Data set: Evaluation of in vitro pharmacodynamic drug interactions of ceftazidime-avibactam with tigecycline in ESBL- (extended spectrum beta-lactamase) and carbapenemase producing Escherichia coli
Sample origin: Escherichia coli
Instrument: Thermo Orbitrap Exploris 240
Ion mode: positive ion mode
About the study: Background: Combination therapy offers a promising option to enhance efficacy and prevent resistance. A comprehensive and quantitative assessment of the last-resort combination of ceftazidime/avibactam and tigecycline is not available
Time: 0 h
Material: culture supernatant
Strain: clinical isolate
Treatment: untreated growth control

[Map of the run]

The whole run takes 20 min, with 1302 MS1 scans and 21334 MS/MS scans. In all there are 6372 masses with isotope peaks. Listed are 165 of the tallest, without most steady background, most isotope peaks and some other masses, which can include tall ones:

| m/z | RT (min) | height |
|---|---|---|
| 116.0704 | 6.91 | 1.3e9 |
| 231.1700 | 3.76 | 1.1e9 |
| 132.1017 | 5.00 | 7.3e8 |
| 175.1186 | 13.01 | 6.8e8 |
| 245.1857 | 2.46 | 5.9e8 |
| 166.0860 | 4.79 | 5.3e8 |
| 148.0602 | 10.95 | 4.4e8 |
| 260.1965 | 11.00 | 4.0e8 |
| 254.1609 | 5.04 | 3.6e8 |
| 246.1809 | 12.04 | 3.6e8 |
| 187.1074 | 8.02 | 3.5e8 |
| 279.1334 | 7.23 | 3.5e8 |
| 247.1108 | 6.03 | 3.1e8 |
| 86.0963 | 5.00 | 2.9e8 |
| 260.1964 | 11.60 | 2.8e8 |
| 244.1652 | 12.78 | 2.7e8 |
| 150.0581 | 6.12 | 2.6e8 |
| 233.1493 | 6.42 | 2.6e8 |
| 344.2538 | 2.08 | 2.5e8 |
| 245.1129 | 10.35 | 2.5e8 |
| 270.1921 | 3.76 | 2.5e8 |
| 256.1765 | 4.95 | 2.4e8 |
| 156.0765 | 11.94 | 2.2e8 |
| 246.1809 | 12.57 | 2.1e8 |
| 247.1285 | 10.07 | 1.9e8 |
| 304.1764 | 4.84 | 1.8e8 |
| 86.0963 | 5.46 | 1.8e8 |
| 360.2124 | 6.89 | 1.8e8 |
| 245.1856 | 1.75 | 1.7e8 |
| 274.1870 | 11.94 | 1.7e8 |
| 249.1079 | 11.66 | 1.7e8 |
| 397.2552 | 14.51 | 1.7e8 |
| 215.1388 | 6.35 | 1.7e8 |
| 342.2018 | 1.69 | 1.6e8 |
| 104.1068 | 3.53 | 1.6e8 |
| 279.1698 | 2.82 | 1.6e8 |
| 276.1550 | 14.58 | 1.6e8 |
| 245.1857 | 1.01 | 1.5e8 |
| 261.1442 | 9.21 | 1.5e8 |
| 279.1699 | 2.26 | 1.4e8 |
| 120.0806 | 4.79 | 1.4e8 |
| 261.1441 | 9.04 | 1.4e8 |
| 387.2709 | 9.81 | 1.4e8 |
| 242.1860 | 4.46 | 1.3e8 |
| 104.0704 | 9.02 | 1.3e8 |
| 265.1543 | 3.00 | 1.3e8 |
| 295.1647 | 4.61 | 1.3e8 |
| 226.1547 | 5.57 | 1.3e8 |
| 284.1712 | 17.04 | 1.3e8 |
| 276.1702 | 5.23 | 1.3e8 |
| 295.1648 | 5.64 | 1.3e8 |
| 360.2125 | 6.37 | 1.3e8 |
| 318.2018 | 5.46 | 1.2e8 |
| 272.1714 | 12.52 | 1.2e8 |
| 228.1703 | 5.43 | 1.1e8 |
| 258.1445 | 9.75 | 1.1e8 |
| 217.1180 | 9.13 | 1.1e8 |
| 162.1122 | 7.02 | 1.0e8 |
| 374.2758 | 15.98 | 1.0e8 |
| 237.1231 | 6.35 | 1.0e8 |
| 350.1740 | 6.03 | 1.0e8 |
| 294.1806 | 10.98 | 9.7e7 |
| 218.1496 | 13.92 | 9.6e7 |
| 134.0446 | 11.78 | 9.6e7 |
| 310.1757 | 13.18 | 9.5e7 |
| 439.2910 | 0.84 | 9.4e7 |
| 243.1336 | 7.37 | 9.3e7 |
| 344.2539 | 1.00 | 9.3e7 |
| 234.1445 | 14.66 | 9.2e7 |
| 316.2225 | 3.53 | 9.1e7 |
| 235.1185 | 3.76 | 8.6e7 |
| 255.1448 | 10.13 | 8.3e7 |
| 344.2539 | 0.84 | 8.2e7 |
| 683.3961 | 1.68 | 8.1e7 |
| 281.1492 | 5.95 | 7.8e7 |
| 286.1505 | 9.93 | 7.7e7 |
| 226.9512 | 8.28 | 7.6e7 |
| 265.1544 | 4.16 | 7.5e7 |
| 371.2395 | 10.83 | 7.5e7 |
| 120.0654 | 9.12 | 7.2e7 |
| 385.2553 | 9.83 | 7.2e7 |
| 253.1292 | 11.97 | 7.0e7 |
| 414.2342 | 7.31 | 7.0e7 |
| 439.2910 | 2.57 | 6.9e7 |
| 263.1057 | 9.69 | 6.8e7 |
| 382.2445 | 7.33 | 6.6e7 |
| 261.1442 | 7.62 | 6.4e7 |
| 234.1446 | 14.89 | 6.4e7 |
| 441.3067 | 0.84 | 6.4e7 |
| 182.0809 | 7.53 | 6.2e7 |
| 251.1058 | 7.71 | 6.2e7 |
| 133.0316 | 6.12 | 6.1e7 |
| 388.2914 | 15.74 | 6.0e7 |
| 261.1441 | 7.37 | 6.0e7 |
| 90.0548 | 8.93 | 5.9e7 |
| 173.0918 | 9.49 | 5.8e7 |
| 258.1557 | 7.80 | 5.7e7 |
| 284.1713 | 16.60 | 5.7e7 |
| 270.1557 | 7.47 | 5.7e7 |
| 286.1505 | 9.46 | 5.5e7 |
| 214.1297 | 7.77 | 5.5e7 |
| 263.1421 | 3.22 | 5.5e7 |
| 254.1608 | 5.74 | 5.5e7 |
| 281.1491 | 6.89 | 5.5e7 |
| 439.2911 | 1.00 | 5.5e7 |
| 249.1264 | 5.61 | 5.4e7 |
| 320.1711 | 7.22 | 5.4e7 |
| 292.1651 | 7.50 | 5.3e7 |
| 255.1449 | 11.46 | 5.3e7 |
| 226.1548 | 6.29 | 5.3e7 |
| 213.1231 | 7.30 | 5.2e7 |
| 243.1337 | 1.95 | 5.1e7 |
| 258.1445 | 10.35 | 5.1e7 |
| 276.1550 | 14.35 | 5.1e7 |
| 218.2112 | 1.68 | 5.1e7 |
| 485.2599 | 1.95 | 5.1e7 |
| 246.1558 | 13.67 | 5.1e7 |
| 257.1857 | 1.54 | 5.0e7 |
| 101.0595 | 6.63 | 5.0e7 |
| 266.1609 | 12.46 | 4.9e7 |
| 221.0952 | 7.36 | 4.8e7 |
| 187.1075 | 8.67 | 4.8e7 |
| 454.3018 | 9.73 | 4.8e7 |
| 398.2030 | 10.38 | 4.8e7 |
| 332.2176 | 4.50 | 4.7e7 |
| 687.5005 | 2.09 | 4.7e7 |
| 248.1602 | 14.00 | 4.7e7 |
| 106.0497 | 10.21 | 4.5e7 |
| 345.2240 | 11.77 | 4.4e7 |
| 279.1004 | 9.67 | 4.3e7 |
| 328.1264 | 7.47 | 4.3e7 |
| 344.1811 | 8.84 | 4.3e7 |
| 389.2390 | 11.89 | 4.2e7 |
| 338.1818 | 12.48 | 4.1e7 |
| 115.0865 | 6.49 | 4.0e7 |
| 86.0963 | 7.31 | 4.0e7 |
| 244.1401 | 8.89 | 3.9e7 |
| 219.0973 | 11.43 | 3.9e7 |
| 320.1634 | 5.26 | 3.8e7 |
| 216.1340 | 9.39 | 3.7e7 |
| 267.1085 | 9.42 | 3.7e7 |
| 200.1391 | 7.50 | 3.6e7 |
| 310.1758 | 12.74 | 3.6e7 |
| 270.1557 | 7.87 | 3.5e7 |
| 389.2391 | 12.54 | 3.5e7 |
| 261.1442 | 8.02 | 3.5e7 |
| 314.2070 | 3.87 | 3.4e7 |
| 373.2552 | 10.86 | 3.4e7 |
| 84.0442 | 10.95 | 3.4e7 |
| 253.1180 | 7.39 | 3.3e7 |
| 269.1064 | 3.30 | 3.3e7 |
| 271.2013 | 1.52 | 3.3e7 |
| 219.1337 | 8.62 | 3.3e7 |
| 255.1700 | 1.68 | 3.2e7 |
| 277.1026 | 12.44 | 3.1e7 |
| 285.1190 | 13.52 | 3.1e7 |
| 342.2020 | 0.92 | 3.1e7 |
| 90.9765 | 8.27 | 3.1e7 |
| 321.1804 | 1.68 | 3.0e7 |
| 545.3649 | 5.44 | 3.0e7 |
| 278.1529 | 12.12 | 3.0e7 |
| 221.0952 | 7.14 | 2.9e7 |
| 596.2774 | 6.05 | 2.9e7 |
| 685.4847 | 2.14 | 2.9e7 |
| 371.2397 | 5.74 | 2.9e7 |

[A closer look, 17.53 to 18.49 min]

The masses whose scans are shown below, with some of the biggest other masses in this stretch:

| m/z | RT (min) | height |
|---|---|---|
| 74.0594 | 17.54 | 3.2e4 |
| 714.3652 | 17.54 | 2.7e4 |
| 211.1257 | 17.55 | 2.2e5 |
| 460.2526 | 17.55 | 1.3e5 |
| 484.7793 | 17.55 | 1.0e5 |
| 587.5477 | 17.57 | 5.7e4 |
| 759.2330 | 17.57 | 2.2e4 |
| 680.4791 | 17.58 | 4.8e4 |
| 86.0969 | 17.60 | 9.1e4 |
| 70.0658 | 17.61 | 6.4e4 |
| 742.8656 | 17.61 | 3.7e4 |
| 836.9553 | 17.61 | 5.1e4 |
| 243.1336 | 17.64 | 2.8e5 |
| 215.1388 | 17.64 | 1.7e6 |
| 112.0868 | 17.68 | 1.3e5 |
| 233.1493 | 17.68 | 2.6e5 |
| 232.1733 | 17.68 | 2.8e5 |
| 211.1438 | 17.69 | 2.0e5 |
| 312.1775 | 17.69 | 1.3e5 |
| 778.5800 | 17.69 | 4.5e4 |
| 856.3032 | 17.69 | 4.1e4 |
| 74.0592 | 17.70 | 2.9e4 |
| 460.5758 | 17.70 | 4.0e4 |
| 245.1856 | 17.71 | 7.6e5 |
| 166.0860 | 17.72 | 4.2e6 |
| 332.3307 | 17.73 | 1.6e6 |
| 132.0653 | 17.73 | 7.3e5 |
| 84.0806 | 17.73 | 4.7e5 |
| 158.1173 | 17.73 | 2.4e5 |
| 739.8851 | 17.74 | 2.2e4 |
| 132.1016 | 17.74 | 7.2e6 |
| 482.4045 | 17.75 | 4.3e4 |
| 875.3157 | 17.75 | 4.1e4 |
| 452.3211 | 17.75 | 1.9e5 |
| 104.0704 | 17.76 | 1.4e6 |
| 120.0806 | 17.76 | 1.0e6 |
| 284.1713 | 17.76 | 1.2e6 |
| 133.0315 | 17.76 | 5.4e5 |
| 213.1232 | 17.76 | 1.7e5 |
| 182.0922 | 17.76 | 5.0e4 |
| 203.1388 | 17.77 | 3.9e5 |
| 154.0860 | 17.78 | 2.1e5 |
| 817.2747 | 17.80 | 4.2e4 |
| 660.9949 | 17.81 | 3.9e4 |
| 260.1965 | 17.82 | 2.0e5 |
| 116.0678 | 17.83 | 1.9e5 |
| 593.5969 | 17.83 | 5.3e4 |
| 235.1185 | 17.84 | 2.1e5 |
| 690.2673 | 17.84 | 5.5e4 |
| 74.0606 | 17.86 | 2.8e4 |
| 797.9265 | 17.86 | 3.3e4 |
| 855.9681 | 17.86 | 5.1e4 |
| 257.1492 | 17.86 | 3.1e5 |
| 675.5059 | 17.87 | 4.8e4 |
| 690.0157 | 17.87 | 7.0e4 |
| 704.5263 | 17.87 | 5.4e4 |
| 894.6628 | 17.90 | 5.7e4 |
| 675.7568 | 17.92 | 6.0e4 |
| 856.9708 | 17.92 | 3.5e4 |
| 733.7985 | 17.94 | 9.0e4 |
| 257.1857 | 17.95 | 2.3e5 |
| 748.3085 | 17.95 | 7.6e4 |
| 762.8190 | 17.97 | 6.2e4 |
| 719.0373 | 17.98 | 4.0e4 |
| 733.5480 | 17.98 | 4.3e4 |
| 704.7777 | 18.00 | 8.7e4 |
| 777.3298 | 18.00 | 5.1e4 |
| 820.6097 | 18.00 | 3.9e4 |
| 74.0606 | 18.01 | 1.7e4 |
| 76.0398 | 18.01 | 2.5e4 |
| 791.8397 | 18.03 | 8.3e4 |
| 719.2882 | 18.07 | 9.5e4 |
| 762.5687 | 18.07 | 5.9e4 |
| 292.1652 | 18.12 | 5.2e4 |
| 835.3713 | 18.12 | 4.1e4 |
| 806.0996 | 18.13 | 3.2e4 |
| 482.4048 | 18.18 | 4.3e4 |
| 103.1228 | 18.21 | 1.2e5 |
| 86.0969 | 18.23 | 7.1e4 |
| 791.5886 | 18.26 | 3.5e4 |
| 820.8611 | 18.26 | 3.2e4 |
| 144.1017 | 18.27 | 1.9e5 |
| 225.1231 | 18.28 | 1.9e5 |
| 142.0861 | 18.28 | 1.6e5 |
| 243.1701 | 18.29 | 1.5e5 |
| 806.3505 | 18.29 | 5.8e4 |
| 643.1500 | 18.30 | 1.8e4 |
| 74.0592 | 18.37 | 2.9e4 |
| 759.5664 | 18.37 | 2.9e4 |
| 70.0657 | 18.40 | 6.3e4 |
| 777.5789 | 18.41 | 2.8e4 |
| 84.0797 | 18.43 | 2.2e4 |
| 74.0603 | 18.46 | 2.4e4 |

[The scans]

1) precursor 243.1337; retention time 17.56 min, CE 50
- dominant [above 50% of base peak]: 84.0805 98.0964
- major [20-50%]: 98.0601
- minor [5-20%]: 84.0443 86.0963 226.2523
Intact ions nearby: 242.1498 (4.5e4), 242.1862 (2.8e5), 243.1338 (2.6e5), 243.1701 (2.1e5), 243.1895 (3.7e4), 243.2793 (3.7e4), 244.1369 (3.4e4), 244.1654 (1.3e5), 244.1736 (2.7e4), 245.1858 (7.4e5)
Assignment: The ion is C11H19N2O4+. (p = 0.99).
Assigned peaks:
- 84.0443 C4H6NO+ loss of C7H13NO3
- 84.0805 C5H10N+ loss of C6H9NO4
- 86.0963 C5H12N+ loss of C6H7NO4
- 98.0601 C5H8NO+ loss of C6H11NO3
- 98.0964 C6H12N+ loss of C5H7NO4

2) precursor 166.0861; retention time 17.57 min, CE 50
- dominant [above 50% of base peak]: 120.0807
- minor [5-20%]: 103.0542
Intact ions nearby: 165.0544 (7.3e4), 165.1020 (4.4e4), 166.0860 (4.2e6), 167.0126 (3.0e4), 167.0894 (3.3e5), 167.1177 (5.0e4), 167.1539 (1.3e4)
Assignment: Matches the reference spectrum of Phenylalanine. Formula C9H11NO2, ion [M+H]+, structure NC(Cc1ccccc1)C(=O)O. No standard was run, so an isomer is possible.
Assigned peaks:
- 103.0542 C8H7+ loss of CH5NO2
- 120.0807 C8H10N+ loss of CH2O2

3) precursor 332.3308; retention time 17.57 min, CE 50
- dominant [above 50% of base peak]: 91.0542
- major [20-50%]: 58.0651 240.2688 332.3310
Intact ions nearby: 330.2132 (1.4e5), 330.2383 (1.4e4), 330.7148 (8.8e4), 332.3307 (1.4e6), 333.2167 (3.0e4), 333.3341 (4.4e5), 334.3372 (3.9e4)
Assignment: The ion is C23H42N+. (p = 1.00).
Assigned peaks:
- 58.0651 C3H8N+
- 91.0542 C7H7+
- 240.2688 C16H34N+ loss of C7H8
- 332.3310 precursor

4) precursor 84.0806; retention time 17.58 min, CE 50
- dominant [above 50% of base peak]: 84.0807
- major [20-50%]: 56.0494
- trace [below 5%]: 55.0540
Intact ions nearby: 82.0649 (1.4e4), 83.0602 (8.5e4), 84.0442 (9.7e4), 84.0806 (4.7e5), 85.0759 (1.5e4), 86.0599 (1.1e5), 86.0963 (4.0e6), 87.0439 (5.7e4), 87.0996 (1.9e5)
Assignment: The ion is C5H10N+. (p = 1.00).
Assigned peaks:
- 55.0540 C4H7+ loss of CH3N
- 56.0494 C3H6N+ loss of C2H4
- 84.0807 precursor

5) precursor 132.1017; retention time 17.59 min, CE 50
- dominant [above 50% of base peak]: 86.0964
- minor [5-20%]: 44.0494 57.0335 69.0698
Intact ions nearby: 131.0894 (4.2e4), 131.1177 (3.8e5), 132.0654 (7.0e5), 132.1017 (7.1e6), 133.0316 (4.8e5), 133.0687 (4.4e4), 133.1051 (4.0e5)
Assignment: Tentative: Leucine (C6H13NO2, [M+H]+), OC(=O)C(N)CC(C)C, or a close isomer. The isomer Norleucine (CCCCC(N)C(=O)O) fits about as well.
Assigned peaks:
- 44.0494 C2H6N+ loss of C4H8O2
- 69.0698 C5H9+ loss of CH5NO2
- 86.0964 C5H12N+ loss of CH2O2

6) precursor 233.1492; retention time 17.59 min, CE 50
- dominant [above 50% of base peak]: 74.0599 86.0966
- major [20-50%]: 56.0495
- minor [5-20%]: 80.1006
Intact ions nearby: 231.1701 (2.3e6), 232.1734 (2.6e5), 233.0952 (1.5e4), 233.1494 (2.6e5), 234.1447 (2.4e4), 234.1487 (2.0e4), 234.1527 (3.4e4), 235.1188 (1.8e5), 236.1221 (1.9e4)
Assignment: Ion C10H21N2O4+, likely [M+H]+ of C10H20N2O4; structure open. (p = 0.99).
Structure candidates for C10H20N2O4 [M+H]+, most likely first:
- 11% Threonylleucine, CC(C)CC(NC(=O)C(N)C(C)O)C(=O)O
- 5% Thr-Ile, CCC(C)C(NC(=O)C(N)C(C)O)C(=O)O
- 84% none of these
Assigned peaks:
- 56.0495 C3H6N+ loss of C7H15NO4
- 74.0599 C3H8NO+ loss of C7H13NO3
- 86.0966 C5H12N+ loss of C5H9NO4

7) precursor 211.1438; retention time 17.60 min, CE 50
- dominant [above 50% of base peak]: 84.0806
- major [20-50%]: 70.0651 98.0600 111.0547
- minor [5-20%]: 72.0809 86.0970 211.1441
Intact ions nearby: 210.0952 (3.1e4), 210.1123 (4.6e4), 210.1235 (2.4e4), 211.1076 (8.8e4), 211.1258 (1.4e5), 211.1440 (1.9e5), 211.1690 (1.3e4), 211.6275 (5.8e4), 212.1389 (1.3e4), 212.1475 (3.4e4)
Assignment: Ion C11H19N2O2+, likely [M+H]+ of C11H18N2O2; structure open. (p = 0.96).
Structure candidates for C11H18N2O2 [M+H]+, most likely first:
- 7% Cyclo(proline-leucine), CC(C)CC1NC(=O)C2CCCN2C1=O
- 6% CC(C)C1C(=O)N2CCCC2C(=O)N1C
- 87% none of these
Assigned peaks:
- 70.0651 C4H8N+ loss of C7H11NO2
- 72.0809 C4H10N+ loss of C7H9NO2
- 84.0806 C5H10N+ loss of C6H9NO2
- 86.0970 C5H12N+ loss of C6H7NO2
- 98.0600 C5H8NO+ loss of C6H11NO
- 111.0547 C5H7N2O+ loss of C6H12O
- 211.1441 precursor

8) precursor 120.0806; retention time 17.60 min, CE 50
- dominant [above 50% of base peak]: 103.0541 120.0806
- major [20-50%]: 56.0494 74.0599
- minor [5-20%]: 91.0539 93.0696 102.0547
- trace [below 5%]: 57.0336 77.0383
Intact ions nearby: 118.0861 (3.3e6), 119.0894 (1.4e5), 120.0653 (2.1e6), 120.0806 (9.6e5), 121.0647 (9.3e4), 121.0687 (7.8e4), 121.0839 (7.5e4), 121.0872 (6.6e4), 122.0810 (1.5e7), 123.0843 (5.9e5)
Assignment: The ion is C8H10N+. Possibly formed in the source. (p = 1.00).
Assigned peaks:
- 56.0494 C3H6N+ loss of C5H4
- 77.0383 C6H5+ loss of C2H5N
- 91.0539 C7H7+ loss of CH3N
- 93.0696 C7H9+ loss of HCN
- 103.0541 C8H7+ loss of NH3
- 120.0806 precursor

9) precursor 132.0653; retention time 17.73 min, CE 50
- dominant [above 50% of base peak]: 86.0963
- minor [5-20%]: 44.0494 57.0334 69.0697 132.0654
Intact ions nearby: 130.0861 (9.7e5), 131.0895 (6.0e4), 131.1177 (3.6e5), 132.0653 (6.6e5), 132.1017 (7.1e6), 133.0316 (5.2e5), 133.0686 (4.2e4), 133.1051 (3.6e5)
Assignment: The ion is C5H10NO3+. Much of the strong signal is not assigned to this ion. The spectrum may be mixed.

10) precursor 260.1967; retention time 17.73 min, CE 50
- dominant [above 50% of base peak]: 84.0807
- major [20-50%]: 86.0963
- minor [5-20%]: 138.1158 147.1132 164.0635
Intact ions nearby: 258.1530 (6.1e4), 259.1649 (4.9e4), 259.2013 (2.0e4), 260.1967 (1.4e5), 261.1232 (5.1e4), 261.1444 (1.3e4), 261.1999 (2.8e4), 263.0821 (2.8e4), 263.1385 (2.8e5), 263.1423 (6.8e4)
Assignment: Ion C12H26N3O3+, likely [M+H]+ of C12H25N3O3; structure open. (p = 0.90).
Structure candidates for C12H25N3O3 [M+H]+, most likely first:
- 29% H-Lys-Leu-OH, CC(C)CC(NC(=O)C(N)CCCCN)C(=O)O
- 4% leucyllysine, CC(C)CC(N)C(=O)NC(CCCCN)C(=O)O
- 67% none of these
Assigned peaks:
- 84.0807 C5H10N+ loss of C7H16N2O3
- 86.0963 C5H12N+ loss of C7H14N2O3
- 147.1132 C6H15N2O2+ loss of C6H11NO

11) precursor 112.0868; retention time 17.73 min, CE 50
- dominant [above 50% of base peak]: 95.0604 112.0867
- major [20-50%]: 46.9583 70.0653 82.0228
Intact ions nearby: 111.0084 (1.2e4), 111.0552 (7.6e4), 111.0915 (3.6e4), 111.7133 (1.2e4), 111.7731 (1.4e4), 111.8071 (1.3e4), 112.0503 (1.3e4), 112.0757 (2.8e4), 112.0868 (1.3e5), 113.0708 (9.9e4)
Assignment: Ion C5H10N3+, likely [M+H]+ of C5H9N3; structure open. (p = 0.84).
Structure candidates for C5H9N3 [M+H]+, most likely first:
- 34% Betazole, NCCc1ccn[nH]1
- 66% none of these
Assigned peaks:
- 70.0653 C4H8N+ loss of CH2N2
- 95.0604 C5H7N2+ loss of NH3
- 112.0867 precursor

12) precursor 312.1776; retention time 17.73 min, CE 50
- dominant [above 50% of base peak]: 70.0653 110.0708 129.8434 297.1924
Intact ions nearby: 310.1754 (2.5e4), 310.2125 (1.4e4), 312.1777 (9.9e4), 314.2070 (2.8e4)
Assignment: Ion C12H22N7O3+, likely [M+H]+ of C12H21N7O3; structure open. (p = 0.82).
Structure candidates for C12H21N7O3 [M+H]+, most likely first:
- 47% histidylarginine, NC(N)=NCCCC(NC(=O)C(N)Cc1cnc[nH]1)C(=O)O
- 4% arginylhistidine, N=C(N)NCCCC(N)C(=O)NC(Cc1cnc[nH]1)C(=O)O
- 49% none of these
Assigned peaks:
- 70.0653 C4H8N+
- 110.0708 C5H8N3+

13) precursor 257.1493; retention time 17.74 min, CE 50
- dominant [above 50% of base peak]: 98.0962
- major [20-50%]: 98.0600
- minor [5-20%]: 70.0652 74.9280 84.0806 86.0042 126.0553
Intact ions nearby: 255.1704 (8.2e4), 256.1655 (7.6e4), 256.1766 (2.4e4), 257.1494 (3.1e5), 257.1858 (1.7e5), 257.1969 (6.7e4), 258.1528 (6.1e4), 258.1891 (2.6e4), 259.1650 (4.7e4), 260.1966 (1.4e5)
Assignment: Ion C12H21N2O4+, likely [M+H]+ of C12H20N2O4; structure open. (p = 0.75). Likely class: Carboxylic acids and derivatives.
Structure candidates for C12H20N2O4 [M+H]+, most likely first:
- 10% CCC(C)C(NC(=O)CN1CCCC1=O)C(=O)O
- 6% CC(C)CC(NC(=O)C1CCCN1C=O)C(=O)O (in silico)
- 5% CCC(C)C(NC(=O)C1CCCN1C=O)C(=O)O (in silico)
- 3% CC(C)CC(NC(=O)CN1CCCC1=O)C(=O)O
- 76% none of these
Assigned peaks:
- 70.0652 C4H8N+ loss of C8H13NO4
- 84.0806 C5H10N+ loss of C7H11NO4
- 98.0600 C5H8NO+ loss of C7H13NO3
- 98.0962 C6H12N+ loss of C6H9NO4
- 126.0553 C6H8NO2+ loss of C6H13NO2

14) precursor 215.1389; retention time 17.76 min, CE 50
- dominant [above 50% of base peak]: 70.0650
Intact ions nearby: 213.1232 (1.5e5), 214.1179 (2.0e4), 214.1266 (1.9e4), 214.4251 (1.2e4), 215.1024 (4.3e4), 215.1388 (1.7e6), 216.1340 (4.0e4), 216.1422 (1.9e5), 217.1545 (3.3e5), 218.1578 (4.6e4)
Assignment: Likely H-Pro-Val-OH, CC(C)C(NC(=O)C1CCCN1)C(=O)O or a close isomer (C10H18N2O3, [M+H]+). (p = 0.77).
Assigned peaks:
- 70.0650 C4H8N+ loss of C6H11NO3

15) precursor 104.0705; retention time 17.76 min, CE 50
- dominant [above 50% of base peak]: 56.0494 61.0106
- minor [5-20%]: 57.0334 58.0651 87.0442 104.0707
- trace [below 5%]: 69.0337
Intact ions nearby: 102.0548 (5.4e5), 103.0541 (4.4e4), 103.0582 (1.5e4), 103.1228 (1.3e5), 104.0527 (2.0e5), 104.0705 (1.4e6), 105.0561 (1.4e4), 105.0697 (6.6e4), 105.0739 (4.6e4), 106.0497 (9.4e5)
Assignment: Ion C4H10NO2+, likely [M+H]+ of C4H9NO2; structure open. (p = 0.86).
Structure candidates for C4H9NO2 [M+H]+, most likely first:
- 11% (3-aminooxetan-3-yl)methanol, NC1(CO)COC1
- 89% none of these
Assigned peaks:
- 56.0494 C3H6N+ loss of CH4O2
- 57.0334 C3H5O+ loss of CH5NO
- 58.0651 C3H8N+ loss of CH2O2
- 69.0337 C4H5O+ loss of H2O + NH3
- 87.0442 C4H7O2+ loss of NH3
- 104.0707 precursor

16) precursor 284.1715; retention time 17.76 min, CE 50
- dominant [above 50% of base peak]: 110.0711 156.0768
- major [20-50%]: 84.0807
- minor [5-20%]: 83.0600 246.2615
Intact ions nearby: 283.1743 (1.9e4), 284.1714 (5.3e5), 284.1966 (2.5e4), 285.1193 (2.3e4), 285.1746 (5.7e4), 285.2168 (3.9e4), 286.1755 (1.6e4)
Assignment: Likely lysylhistidine, NCCCCC(N)C(=O)NC(Cc1cnc[nH]1)C(=O)O or a close isomer (C12H21N5O3, [M+H]+). (p = 0.72).
Assigned peaks:
- 83.0600 C4H7N2+
- 84.0807 C5H10N+
- 110.0711 C5H8N3+ loss of C7H14N2O3
- 156.0768 C6H10N3O2+ loss of C6H12N2O

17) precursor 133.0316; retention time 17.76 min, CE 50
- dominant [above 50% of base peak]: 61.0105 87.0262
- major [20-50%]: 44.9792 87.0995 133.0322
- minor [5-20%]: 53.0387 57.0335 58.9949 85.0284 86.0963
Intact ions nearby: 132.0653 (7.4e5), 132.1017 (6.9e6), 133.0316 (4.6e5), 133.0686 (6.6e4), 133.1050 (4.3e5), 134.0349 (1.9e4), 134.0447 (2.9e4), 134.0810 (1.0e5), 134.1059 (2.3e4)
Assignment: Ion C5H9O2S+, likely [M+H]+ of C5H8O2S; structure open. (p = 0.73) The spectrum may be mixed.
Structure candidates for C5H8O2S [M+H]+, most likely first:
- 19% 3-methylsulfanyloxolan-2-one, CSC1CCOC1=O
- 81% none of these
Assigned peaks:
- 44.9792 CHS+ loss of C4H8O2
- 53.0387 C4H5+ loss of CH4O2S
- 57.0335 C3H5O+ loss of C2H4OS
- 58.9949 C2H3S+ loss of C3H6O2
- 61.0105 C2H5S+ loss of C3H4O2
- 85.0284 C4H5O2+ loss of CH4S
- 87.0262 C4H7S+ loss of CH2O2
- 133.0322 precursor

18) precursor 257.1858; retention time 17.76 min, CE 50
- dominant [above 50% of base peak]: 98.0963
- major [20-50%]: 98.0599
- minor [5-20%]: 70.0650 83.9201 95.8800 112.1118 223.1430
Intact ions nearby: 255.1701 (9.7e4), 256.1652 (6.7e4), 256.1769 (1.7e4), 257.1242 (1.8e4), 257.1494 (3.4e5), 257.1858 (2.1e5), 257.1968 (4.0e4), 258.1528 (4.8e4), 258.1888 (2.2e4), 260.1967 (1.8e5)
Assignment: Ion C13H25N2O3+, likely [M+H]+ of C13H24N2O3; structure open. (p = 0.82) Likely class: Carboxylic acids and derivatives. The spectrum may be mixed.
Assigned peaks:
- 70.0650 C4H8N+ loss of C9H17NO3
- 98.0599 C5H8NO+ loss of C8H17NO2
- 98.0963 C6H12N+ loss of C7H13NO3
- 112.1118 C7H14N+ loss of C6H11NO3
- 223.1430 C12H19N2O2+

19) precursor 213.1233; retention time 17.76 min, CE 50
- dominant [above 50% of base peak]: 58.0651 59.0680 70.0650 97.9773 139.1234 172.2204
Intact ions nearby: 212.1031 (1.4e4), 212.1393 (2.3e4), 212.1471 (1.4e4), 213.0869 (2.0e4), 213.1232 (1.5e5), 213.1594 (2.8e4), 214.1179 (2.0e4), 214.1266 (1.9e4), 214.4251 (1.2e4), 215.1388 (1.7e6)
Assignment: The ion is C10H17N2O3+. This scan alone may not settle the call. (p = 0.96).
Assigned peaks:
- 58.0651 C3H8N+ loss of C7H9NO3
- 70.0650 C4H8N+ loss of C6H9NO3
- 139.1234 C8H15N2+ loss of C2H2O3

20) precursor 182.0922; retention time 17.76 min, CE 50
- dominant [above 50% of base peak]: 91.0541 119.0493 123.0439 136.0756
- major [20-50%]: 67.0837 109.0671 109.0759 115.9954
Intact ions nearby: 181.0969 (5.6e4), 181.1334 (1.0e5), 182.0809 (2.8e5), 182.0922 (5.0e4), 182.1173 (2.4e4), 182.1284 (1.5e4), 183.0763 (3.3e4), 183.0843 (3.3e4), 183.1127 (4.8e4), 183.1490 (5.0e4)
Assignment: Ion C8H12N3O2+, likely [M+H]+ of C8H11N3O2; structure open. The spectrum may be mixed.

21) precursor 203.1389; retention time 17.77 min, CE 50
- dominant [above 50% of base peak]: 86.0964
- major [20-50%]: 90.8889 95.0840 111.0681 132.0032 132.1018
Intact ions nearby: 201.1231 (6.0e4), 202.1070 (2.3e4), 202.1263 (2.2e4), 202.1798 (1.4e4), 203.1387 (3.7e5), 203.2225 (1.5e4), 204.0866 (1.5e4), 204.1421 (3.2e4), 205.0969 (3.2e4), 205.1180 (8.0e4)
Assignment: Tentative composition C9H19N2O3+. (p = 0.75).
Structure candidates for C9H18N2O3 [M+H]+, most likely first:
- 27% Ala-Ile, CCC(C)C(NC(=O)C(C)N)C(=O)O
- 73% none of these
Assigned peaks:
- 86.0964 C5H12N+ loss of C4H7NO3
- 132.1018 C6H14NO2+ loss of C3H5NO

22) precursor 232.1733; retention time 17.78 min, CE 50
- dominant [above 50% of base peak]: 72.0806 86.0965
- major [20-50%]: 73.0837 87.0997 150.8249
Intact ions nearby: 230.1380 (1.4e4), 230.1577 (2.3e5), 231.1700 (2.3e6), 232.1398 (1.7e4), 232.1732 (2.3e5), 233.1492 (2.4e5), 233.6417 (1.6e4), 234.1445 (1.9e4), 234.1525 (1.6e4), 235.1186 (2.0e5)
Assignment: Tentatively ValylIsoleucine, CCC(C)C(NC(=O)C(N)C(C)C)C(=O)O or a related isomer (C11H22N2O3, [M+H]+). What was isolated is the M+1 isotope of that ion. (p = 0.51)

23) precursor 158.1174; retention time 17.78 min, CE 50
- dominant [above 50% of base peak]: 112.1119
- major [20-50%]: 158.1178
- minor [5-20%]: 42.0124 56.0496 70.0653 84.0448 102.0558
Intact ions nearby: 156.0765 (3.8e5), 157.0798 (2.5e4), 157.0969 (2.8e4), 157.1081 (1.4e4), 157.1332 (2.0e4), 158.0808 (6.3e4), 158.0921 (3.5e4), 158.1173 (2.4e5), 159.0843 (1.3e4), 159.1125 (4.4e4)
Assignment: Ion C8H16NO2+, likely [M+H]+ of C8H15NO2; structure open. (p = 0.81). Likely class: Carboxylic acids and derivatives.
Structure candidates for C8H15NO2 [M+H]+, most likely first:
- 18% 2-(ethenylamino)-4-methylpentanoic acid, C=CNC(CC(C)C)C(=O)O
- 9% 2-methyl-4-(2-methylpropyl)-1,3-oxazolidin-5-one, CC(C)CC1NC(C)OC1=O
- 6% 2-(pentylideneamino)propanoic acid, CCCCC=NC(C)C(=O)O
- 5% C=CNC(C(=O)O)C(C)CC (in silico)
- 62% none of these
Assigned peaks:
- 56.0496 C3H6N+ loss of C5H10O2
- 70.0653 C4H8N+ loss of C4H8O2
- 84.0448 C4H6NO+ loss of C4H10O
- 102.0558 C4H8NO2+ loss of C4H8
- 112.1119 C7H14N+ loss of CH2O2
- 158.1178 precursor

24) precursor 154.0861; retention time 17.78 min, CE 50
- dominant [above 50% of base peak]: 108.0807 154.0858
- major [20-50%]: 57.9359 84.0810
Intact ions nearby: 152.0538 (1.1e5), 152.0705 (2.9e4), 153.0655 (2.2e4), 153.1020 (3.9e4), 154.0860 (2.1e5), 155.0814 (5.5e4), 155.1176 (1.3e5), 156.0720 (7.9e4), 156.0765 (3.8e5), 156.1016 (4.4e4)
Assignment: Ion C8H12NO2+, likely [M+H]+ of C8H11NO2; structure open. (p = 0.77).
Assigned peaks:
- 84.0810 C5H10N+ loss of C3H2O2
- 108.0807 C7H10N+ loss of CH2O2
- 154.0858 precursor

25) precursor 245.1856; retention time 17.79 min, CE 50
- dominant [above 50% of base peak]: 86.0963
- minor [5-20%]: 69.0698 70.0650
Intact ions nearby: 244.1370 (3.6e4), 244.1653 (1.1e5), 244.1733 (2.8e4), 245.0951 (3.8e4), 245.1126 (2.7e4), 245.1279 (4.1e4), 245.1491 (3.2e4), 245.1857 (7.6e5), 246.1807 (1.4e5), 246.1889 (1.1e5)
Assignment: Tentatively H-Leu-Ile-OH, CCC(C)C(NC(=O)C(N)CC(C)C)C(=O)O or a related isomer (C12H24N2O3, [M+H]+). (p = 0.58).
Assigned peaks:
- 69.0698 C5H9+ loss of C7H16N2O3
- 70.0650 C4H8N+ loss of C8H17NO3
- 86.0963 C5H12N+ loss of C7H13NO3

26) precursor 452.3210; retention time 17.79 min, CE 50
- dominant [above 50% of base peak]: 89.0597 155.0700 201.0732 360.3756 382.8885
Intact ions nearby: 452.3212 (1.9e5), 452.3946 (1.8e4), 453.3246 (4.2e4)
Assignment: The ion is C22H46NO8+. This scan alone may not settle the call. Much of the strong signal is not assigned to this ion.

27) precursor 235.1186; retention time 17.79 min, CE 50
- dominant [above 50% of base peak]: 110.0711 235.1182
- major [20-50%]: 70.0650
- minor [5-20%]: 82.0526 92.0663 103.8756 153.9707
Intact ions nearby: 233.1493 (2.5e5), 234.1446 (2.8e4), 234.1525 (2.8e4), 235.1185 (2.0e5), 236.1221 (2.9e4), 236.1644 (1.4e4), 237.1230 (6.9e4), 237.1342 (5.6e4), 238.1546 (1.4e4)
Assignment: [M+H]+ of C11H14N4O2, probably Cyclo(his-pro), O=C1C(Cc2cnc[nH]2)N=C(O)C2CCCN12. (p = 0.82).
Structure candidates for C11H14N4O2 [M+H]+, most likely first:
- 82% Cyclo(his-pro), O=C1C(Cc2cnc[nH]2)N=C(O)C2CCCN12
- 18% none of these
Assigned peaks:
- 70.0650 C4H8N+ pyrrolinium (proline/pyrrolidine immonium)
- 110.0711 C5H8N3+ histidine immonium
- 235.1182 precursor

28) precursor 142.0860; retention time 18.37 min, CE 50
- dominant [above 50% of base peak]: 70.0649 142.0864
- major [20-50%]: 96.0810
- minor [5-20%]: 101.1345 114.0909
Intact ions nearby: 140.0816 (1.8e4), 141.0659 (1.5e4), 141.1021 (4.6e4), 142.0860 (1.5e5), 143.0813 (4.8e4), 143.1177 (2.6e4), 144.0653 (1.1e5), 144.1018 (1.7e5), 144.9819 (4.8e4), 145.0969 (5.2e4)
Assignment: The ion is C7H12NO2+. (p = 1.00).
Structure candidates for C7H11NO2 [M+H]+, most likely first:
- 18% CC1OC(=O)C2CCCN12
- 82% none of these
Assigned peaks:
- 70.0649 C4H8N+ loss of C3H4O2
- 96.0810 C6H10N+ loss of CH2O2
- 114.0909 C6H12NO+ loss of CO
- 142.0864 precursor

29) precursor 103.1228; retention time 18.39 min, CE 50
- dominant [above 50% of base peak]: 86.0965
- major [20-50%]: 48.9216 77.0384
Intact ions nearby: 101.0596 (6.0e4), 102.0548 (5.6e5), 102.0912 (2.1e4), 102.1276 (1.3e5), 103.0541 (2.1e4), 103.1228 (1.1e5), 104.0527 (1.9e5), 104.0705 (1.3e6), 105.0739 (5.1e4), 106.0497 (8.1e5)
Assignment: Ion C5H15N2+, likely [M+H]+ of C5H14N2; structure open. (p = 0.94).
Assigned peaks:
- 86.0965 C5H12N+ loss of NH3

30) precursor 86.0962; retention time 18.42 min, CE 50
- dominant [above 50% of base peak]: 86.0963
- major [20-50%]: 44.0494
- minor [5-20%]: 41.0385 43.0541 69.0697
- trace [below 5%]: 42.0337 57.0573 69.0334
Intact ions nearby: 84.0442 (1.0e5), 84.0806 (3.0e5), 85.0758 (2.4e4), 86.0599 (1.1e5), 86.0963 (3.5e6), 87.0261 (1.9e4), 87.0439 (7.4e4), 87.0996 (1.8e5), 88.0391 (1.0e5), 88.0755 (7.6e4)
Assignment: The ion is C5H12N+. (p = 1.00).
Assigned peaks:
- 41.0385 C3H5+ loss of C2H7N
- 42.0337 C2H4N+ loss of C3H8
- 43.0541 C3H7+ loss of C2H5N
- 44.0494 C2H6N+ loss of C3H6
- 69.0697 C5H9+ loss of NH3
- 86.0963 precursor

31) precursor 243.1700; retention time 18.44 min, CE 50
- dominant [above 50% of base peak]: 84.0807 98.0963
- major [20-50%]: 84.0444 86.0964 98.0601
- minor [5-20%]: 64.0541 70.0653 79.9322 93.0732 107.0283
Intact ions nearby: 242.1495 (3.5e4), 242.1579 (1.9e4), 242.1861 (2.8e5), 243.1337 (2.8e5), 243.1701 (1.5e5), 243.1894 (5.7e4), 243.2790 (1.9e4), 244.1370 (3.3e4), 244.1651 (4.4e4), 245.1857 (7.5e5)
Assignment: The ion is C12H23N2O3+. (p = 0.96).
Assigned peaks:
- 70.0653 C4H8N+ loss of C8H15NO3
- 84.0444 C4H6NO+ loss of C8H17NO2
- 84.0807 C5H10N+ loss of C7H13NO3
- 86.0964 C5H12N+ loss of C7H11NO3
- 98.0601 C5H8NO+ loss of C7H15NO2
- 98.0963 C6H12N+ loss of C6H11NO3

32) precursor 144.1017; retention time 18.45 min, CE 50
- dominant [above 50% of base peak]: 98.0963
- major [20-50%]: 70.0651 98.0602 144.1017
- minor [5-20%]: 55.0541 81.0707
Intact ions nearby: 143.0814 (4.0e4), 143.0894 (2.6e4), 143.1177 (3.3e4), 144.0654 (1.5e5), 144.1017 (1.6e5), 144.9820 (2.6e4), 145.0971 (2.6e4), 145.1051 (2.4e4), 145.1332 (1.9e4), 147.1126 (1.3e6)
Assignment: The ion is C7H14NO2+. (p = 1.00).
Assigned peaks:
- 55.0541 C4H7+ loss of C3H7NO2
- 70.0651 C4H8N+ loss of C3H6O2
- 81.0707 C6H9+ loss of CH5NO2
- 98.0602 C5H8NO+ loss of C2H6O
- 98.0963 C6H12N+ loss of CH2O2
- 144.1017 precursor

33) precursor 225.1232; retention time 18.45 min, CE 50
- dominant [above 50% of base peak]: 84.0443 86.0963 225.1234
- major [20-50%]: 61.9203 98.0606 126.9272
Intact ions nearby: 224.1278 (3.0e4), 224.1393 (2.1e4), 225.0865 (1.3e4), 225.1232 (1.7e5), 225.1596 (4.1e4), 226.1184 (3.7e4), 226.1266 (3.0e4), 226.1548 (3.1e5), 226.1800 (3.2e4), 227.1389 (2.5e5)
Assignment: The ion is C11H17N2O3+. (p = 0.94). Likely class: Carboxylic acids and derivatives.
Structure candidates, most likely first:
- 16% Pyroglutamylleucine, CC(C)CC(NC(=O)C1CCC(=O)N1)C(=O)O as [M+H-H2O]+
- 4% 5-(7-oxa-4-azaspiro[2.5]octane-4-carbonyl)pyrrolidin-2-one, O=C1CCC(C(=O)N2CCOCC23CC3)N1 as [M+H]+
- 3% 5-[2-oxo-3-(5-oxopyrrolidin-2-yl)propyl]pyrrolidin-2-one, O=C(CC1CCC(=O)N1)CC1CCC(=O)N1 as [M+H]+
- 77% none of these
Assigned peaks:
- 84.0443 C4H6NO+ loss of C7H11NO2
- 86.0963 C5H12N+ loss of C6H5NO3
- 98.0606 C5H8NO+ loss of C6H9NO2
- 225.1234 precursor

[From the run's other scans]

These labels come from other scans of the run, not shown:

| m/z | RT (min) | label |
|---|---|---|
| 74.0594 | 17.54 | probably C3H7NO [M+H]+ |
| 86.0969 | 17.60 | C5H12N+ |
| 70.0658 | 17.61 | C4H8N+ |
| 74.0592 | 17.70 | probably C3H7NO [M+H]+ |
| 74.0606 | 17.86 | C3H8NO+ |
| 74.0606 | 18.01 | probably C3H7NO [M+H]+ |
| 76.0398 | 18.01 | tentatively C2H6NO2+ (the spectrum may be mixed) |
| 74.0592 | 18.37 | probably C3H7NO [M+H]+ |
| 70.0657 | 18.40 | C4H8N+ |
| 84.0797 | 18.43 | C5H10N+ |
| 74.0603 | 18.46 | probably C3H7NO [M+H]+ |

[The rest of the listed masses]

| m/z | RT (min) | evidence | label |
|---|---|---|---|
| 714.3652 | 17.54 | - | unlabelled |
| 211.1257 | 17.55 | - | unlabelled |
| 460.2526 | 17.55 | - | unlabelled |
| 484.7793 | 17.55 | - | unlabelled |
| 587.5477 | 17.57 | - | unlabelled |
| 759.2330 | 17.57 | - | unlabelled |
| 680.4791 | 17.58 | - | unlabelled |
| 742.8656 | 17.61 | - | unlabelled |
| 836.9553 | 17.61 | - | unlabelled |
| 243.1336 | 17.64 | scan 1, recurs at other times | C11H19N2O4+ (perhaps background, or a peak's tail) |
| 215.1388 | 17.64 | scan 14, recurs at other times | likely H-Pro-Val-OH or an isomer, C10H18N2O3 [M+H]+ (perhaps background, or a peak's tail) |
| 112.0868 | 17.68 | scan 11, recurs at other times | probably C5H9N3 [M+H]+ (perhaps background, or a peak's tail) |
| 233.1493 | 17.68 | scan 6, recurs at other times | probably C10H20N2O4 [M+H]+ (perhaps background, or a peak's tail) |
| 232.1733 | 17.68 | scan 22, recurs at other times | perhaps an isotope peak of C11H23N2O3+ (perhaps background, or a peak's tail) |
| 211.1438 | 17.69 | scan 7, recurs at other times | probably C11H18N2O2 [M+H]+ (perhaps background, or a peak's tail) |
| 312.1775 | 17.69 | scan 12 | probably C12H21N7O3 [M+H]+ |
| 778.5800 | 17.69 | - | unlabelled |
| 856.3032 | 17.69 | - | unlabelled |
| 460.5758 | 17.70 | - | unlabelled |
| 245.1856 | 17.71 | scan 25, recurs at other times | tentatively H-Leu-Ile-OH or an isomer, C12H24N2O3 [M+H]+ (perhaps background, or a peak's tail) |
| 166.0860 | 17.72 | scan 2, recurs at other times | putatively Phenylalanine, C9H11NO2 [M+H]+ (perhaps background, or a peak's tail) |
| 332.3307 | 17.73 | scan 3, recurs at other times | C23H42N+ (perhaps background, or a peak's tail) |
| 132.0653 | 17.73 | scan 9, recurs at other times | probably C5H10NO3+ (the spectrum may be mixed) (perhaps background, or a peak's tail) |
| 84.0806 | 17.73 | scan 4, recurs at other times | C5H10N+ (perhaps background, or a peak's tail) |
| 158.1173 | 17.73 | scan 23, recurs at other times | probably C8H15NO2 [M+H]+ (perhaps background, or a peak's tail) |
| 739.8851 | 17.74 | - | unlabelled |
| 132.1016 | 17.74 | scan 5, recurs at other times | tentatively Leucine or an isomer, C6H13NO2 [M+H]+ (perhaps background, or a peak's tail) |
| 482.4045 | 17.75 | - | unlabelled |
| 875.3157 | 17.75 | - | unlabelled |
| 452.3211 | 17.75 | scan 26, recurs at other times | probably C22H46NO8+ (the spectrum may be mixed) (perhaps background, or a peak's tail) |
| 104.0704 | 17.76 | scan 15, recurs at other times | probably C4H9NO2 [M+H]+ (perhaps background, or a peak's tail) |
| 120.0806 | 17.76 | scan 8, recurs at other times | C8H10N+ (perhaps background, or a peak's tail) |
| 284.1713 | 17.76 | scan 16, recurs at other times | likely lysylhistidine or an isomer, C12H21N5O3 [M+H]+ (perhaps background, or a peak's tail) |
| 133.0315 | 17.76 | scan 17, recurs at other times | probably C5H8O2S [M+H]+ (the spectrum may be mixed) (perhaps background, or a peak's tail) |
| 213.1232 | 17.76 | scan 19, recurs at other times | probably C10H17N2O3+ (perhaps background, or a peak's tail) |
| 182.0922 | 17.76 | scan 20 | probably C8H11N3O2 [M+H]+ (the spectrum may be mixed) |
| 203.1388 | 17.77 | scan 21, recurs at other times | tentatively C9H19N2O3+ (perhaps background, or a peak's tail) |
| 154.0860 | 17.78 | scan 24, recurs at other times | probably C8H11NO2 [M+H]+ (perhaps background, or a peak's tail) |
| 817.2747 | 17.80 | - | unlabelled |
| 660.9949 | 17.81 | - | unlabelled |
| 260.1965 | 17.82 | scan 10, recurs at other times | probably C12H25N3O3 [M+H]+ (perhaps background, or a peak's tail) |
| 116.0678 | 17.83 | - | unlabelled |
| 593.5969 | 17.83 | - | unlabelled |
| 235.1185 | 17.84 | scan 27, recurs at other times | likely Cyclo(his-pro), C11H14N4O2 [M+H]+ (perhaps background, or a peak's tail) |
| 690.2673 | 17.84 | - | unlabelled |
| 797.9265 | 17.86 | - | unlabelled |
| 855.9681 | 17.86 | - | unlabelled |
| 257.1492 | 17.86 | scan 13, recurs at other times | probably C12H20N2O4 [M+H]+ (perhaps background, or a peak's tail) |
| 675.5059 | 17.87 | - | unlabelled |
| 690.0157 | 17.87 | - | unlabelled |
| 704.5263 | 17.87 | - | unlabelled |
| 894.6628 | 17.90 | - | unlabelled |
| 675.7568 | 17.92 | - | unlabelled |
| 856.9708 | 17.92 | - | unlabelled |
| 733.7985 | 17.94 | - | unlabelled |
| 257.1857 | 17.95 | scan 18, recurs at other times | probably C13H24N2O3 [M+H]+ (the spectrum may be mixed) (perhaps background, or a peak's tail) |
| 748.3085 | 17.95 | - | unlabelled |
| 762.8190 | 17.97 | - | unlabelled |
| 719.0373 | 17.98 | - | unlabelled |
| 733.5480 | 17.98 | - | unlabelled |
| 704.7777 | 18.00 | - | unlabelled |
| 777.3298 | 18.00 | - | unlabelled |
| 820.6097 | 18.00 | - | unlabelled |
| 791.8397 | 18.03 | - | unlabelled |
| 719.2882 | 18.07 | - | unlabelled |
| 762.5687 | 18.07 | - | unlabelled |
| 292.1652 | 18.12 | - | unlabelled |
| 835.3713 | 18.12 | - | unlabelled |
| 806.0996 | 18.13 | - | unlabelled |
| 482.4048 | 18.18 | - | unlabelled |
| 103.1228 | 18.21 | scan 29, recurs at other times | probably C5H14N2 [M+H]+ (perhaps background, or a peak's tail) |
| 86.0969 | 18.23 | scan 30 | C5H12N+ |
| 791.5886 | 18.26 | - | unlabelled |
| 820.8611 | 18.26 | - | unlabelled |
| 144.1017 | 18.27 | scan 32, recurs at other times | C7H14NO2+ (perhaps background, or a peak's tail) |
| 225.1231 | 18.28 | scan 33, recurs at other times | C11H17N2O3+ (perhaps background, or a peak's tail) |
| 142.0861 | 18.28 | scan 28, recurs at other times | C7H12NO2+ (perhaps background, or a peak's tail) |
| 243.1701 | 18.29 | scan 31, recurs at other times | C12H23N2O3+ (perhaps background, or a peak's tail) |
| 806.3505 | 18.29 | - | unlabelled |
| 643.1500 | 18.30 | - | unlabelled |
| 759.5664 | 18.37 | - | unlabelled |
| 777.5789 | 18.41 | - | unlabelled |